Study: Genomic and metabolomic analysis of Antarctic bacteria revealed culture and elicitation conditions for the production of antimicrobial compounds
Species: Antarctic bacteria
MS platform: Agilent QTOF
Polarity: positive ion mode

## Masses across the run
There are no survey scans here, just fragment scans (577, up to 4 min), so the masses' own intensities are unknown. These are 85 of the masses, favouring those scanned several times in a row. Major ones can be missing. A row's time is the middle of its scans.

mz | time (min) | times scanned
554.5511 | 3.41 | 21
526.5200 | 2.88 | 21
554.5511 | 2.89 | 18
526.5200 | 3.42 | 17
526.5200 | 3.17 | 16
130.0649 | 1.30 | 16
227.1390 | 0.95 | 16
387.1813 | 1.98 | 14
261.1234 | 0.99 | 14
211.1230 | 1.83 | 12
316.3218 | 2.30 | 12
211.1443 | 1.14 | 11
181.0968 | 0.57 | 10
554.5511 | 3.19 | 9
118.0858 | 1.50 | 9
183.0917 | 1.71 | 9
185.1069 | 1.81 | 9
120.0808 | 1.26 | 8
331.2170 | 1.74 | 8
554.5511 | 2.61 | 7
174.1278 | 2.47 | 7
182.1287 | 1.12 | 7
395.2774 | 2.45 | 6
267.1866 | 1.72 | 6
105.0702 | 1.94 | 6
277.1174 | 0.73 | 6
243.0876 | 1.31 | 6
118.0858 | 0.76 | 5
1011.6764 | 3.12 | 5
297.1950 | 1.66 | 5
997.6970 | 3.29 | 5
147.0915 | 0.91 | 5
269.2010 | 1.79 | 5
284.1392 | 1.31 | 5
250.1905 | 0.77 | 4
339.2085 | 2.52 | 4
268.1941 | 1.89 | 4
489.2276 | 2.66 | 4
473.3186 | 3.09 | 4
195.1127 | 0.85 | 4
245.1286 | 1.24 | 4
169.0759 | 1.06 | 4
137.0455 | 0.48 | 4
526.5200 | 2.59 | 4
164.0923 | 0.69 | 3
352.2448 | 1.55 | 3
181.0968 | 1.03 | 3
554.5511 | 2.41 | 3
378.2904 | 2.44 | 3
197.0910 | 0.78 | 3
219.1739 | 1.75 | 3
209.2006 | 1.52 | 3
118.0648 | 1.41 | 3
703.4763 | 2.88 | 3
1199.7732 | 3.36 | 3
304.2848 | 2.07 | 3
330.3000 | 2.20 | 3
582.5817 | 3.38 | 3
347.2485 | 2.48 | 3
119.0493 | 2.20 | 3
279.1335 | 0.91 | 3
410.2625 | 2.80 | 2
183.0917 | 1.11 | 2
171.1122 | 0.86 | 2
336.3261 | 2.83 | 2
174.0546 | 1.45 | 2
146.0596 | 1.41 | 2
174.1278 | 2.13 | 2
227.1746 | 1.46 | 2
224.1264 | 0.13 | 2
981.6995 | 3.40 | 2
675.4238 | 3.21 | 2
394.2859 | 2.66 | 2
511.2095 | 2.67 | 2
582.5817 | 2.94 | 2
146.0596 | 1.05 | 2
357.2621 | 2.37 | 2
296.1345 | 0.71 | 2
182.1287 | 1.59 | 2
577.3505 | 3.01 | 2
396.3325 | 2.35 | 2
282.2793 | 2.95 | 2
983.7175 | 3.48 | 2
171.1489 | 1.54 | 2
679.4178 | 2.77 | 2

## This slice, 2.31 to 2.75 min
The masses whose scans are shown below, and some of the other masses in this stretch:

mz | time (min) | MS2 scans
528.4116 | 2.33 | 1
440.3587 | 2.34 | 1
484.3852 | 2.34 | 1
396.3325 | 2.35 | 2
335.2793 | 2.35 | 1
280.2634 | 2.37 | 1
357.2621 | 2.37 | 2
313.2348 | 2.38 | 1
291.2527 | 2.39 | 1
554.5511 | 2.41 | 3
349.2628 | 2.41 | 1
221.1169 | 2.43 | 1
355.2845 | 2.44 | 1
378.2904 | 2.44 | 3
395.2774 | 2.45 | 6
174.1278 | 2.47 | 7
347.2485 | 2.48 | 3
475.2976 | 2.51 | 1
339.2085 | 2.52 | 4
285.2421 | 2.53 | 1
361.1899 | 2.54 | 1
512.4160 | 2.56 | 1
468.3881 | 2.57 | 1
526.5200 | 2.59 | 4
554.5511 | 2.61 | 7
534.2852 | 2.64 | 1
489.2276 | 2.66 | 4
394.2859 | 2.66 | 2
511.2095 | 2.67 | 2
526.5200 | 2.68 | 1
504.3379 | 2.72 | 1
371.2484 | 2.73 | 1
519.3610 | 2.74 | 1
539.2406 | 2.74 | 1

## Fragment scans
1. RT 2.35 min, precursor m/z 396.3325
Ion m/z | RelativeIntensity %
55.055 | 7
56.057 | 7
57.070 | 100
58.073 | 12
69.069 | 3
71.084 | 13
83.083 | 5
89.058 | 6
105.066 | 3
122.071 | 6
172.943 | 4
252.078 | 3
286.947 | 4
Ion formula probably C20H46NO6+. Estimated probability 0.68.
Assigned peaks:
  m/z 89.058 C4H9O2+
  m/z 71.084 C5H11+
  m/z 57.070 C4H9+
  m/z 55.055 C4H7+
Possible structures for C20H42O6 [M+NH4]+ (probability):
  2-[2-[2-[2-(2-decoxyethoxy)ethoxy]ethoxy]ethoxy]ethanol, CCCCCCCCCCOCCOCCOCCOCCOCCO (0.16)
  CCCCC(CC)CCCOCCOCCOCCOCCOCCO (0.06)
  CCCCCCC(C)CCOCCOCCOCCOCCOCCO (0.04)
  not listed (0.74)

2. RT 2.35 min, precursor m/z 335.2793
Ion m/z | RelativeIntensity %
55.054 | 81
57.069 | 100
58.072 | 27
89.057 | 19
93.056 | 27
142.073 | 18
Ion formula probably C18H39O5+. Estimated probability 0.65.
Assigned peaks:
  m/z 93.056 C3H9O3+
  m/z 57.069 C4H9+
  m/z 55.054 C4H7+
Possible structures for C18H38O5 [M+H]+ (probability):
  2-[2-[2-(2-decoxyethoxy)ethoxy]ethoxy]ethanol, CCCCCCCCCCOCCOCCOCCOCCO (0.14)
  not listed (0.86)

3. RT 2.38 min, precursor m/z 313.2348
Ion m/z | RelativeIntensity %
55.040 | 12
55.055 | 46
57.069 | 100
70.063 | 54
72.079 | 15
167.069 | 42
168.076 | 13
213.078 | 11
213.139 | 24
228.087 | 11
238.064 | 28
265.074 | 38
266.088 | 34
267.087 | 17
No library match. Formula: undetermined. By mass alone: 72.079 C4H10N+, 70.063 C4H8N+, 57.069 C4H9+, 55.055 C4H7+. Commonly read as 70.063 (proline immonium), though other structures fit.

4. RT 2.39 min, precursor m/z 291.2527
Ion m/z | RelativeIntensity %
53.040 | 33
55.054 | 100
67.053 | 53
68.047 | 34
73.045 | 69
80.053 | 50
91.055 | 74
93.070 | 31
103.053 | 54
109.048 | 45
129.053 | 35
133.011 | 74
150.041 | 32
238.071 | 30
Ion formula probably C16H35O4+. This scan alone may not settle the call. Much of the strong signal is not assigned to this ion.

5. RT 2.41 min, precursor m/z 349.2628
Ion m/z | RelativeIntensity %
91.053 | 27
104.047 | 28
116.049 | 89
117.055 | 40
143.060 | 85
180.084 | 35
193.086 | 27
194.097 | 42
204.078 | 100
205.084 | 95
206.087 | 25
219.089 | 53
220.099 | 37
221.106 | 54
Likely formula C24H32N2 ([M+H]+, ion C24H33N2+). Much of the strong signal is not assigned to this ion.

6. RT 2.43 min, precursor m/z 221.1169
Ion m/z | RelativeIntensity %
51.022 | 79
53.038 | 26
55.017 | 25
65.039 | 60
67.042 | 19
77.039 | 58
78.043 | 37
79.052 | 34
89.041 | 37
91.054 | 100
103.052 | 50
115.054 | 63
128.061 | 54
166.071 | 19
Likely formula C13H16O3 ([M+H]+, ion C13H17O3+). Estimated probability 0.92.
Assigned peaks:
  m/z 115.054 C9H7+
  m/z 103.052 C8H7+
  m/z 91.054 C7H7+
  m/z 77.039 C6H5+
  m/z 65.039 C5H5+
  m/z 55.017 C3H3O+
  m/z 53.038 C4H5+
  m/z 51.022 C4H3+

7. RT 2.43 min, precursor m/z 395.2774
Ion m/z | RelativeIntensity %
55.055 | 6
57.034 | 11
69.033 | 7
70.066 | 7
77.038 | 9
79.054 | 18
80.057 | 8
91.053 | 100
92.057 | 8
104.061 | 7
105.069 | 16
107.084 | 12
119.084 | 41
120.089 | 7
Likely formula C23H38O5 ([M+H]+, ion C23H39O5+). This scan alone may not settle the call. Estimated probability 0.71.
Assigned peaks:
  m/z 119.084 C9H11+
  m/z 107.084 C8H11+
  m/z 105.069 C8H9+
  m/z 91.053 C7H7+
  m/z 79.054 C6H7+
  m/z 77.038 C6H5+
  m/z 69.033 C4H5O+
  m/z 57.034 C3H5O+
  m/z 55.055 C4H7+
Possible structures for C23H38O5 [M+H]+ (probability):
  Gemeprost, CCCCC(C)(C)C(O)C=CC1C(O)CC(=O)C1CCCCC=CC(=O)OC (0.18)
  not listed (0.82)

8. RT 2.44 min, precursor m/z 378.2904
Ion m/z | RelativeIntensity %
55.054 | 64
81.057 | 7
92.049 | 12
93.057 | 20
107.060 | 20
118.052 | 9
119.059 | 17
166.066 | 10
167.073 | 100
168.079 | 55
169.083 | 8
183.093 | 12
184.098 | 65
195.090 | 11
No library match. Tentative formulas, best first: C25H36N3+ 0.12. By mass alone: 55.054 C4H7+.

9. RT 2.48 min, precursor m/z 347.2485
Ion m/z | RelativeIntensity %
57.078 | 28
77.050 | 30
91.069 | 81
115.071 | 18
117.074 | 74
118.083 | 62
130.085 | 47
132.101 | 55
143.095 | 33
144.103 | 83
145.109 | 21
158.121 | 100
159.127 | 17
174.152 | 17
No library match. Formula: undetermined.

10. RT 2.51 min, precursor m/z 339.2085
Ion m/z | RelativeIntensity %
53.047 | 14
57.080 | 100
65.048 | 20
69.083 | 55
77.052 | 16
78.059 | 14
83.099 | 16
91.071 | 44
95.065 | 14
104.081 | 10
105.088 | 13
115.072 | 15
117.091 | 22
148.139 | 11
Ion formula probably C21H27N2O2+. This scan alone may not settle the call. Much of the strong signal is not assigned to this ion.

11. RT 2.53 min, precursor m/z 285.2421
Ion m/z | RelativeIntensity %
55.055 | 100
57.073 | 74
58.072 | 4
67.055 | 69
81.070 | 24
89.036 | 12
Ion formula probably C17H33O3+. Estimated probability 0.79.
Assigned peaks:
  m/z 81.070 C6H9+
  m/z 67.055 C5H7+
  m/z 55.055 C4H7+

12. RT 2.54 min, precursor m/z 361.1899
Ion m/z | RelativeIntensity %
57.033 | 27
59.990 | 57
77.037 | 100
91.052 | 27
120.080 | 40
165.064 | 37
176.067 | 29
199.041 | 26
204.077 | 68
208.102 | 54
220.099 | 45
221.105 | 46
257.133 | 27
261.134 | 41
Ion formula probably C21H26N2NaO2+. Another ion of the same compound would help confirm this. Estimated probability 0.59.
Assigned peaks:
  m/z 261.134 C16H18N2Na+
  m/z 257.133 C20H17+
  m/z 204.077 C13H11NNa+
  m/z 176.067 C8H11NNaO2+
  m/z 120.080 C8H10N+
  m/z 57.033 C3H5O+

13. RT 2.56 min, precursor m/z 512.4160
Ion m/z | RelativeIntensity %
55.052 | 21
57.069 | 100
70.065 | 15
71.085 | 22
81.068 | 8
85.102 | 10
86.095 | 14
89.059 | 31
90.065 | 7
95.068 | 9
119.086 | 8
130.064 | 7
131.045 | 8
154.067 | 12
Likely formula C26H54O8 ([M+NH4]+, ion C26H58NO8+). This scan alone may not settle the call. Estimated probability 0.84.
Assigned peaks:
  m/z 119.086 C9H11+
  m/z 89.059 C4H9O2+
  m/z 85.102 C6H13+
  m/z 81.068 C6H9+
  m/z 71.085 C5H11+
  m/z 57.069 C4H9+
Possible structures for C26H54O8 [M+NH4]+ (probability):
  Dodecylheptaglycol, CCCCCCCCCCCCOCCOCCOCCOCCOCCOCCOCCO (0.39)
  not listed (0.61)

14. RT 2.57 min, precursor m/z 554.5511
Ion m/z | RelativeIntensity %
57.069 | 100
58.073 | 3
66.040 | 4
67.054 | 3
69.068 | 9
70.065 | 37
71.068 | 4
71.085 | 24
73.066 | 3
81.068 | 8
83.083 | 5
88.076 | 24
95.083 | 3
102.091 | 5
Ion formula probably C35H72NO3+. Estimated probability 0.88.
Assigned peaks:
  m/z 81.068 C6H9+
  m/z 71.085 C5H11+
  m/z 69.068 C5H9+
  m/z 57.069 C4H9+

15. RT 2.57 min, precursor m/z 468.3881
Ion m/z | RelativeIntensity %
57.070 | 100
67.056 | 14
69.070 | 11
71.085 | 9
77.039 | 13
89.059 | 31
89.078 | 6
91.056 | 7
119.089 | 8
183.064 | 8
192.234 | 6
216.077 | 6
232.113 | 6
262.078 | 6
Ion formula probably C24H54NO7+. Estimated probability 0.58.
Assigned peaks:
  m/z 77.039 C6H5+
  m/z 71.085 C5H11+
  m/z 69.070 C5H9+
  m/z 57.070 C4H9+
Possible structures for C24H50O7 [M+NH4]+ (probability):
  Hexaethylene glycol monododecyl ether, CCCCCCCCCCCCOCCOCCOCCOCCOCCOCCO (0.48)
  not listed (0.52)

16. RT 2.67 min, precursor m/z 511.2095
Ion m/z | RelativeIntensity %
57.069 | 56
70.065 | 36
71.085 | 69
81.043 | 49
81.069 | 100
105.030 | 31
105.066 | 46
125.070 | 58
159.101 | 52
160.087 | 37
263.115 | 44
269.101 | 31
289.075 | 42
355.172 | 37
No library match. Formula: undetermined. By mass alone: 71.085 C5H11+, 70.065 C4H8N+, 57.069 C4H9+. Commonly read as 70.065 (proline immonium), though other structures fit.

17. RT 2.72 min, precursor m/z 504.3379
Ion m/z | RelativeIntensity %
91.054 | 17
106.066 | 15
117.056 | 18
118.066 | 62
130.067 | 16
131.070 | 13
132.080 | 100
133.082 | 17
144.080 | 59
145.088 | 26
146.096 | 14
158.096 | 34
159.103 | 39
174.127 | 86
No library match. Formula: undetermined. By mass alone: 118.066 C8H8N+, 91.054 C7H7+. Commonly read as 91.054 (benzyl or tropylium), though other structures fit.

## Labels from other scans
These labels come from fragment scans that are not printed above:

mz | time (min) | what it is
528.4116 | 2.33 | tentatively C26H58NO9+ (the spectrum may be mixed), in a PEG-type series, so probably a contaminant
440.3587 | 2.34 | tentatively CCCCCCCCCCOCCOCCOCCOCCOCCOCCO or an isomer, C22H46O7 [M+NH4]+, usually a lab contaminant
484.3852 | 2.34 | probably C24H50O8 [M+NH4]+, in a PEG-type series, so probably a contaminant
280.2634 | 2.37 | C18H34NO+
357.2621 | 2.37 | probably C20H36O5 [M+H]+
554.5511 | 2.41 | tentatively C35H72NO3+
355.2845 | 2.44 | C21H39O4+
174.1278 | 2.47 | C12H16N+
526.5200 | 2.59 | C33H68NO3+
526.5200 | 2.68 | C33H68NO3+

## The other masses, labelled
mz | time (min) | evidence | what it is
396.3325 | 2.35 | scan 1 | tentatively C20H46NO6+, in a PEG-type series, so probably a contaminant
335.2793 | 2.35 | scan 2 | tentatively C18H39O5+
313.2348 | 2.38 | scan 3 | unknown
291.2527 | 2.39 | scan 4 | tentatively C16H35O4+ (the spectrum may be mixed)
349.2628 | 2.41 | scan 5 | probably C24H32N2 [M+H]+ (the spectrum may be mixed)
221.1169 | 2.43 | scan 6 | probably C13H16O3 [M+H]+
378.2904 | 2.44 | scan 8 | unknown
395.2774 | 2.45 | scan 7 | probably C23H38O5 [M+H]+
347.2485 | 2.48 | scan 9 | unknown
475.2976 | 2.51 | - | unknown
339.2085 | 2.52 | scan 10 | tentatively C21H27N2O2+ (the spectrum may be mixed)
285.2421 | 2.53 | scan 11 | tentatively C17H33O3+
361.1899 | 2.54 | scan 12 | tentatively C21H26N2NaO2+
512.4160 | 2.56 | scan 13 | probably C26H54O8 [M+NH4]+
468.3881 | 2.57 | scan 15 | tentatively C24H54NO7+
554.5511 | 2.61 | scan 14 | tentatively C35H72NO3+
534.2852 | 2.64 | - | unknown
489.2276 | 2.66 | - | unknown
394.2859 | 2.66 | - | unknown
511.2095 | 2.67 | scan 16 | unknown
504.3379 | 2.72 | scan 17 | unknown
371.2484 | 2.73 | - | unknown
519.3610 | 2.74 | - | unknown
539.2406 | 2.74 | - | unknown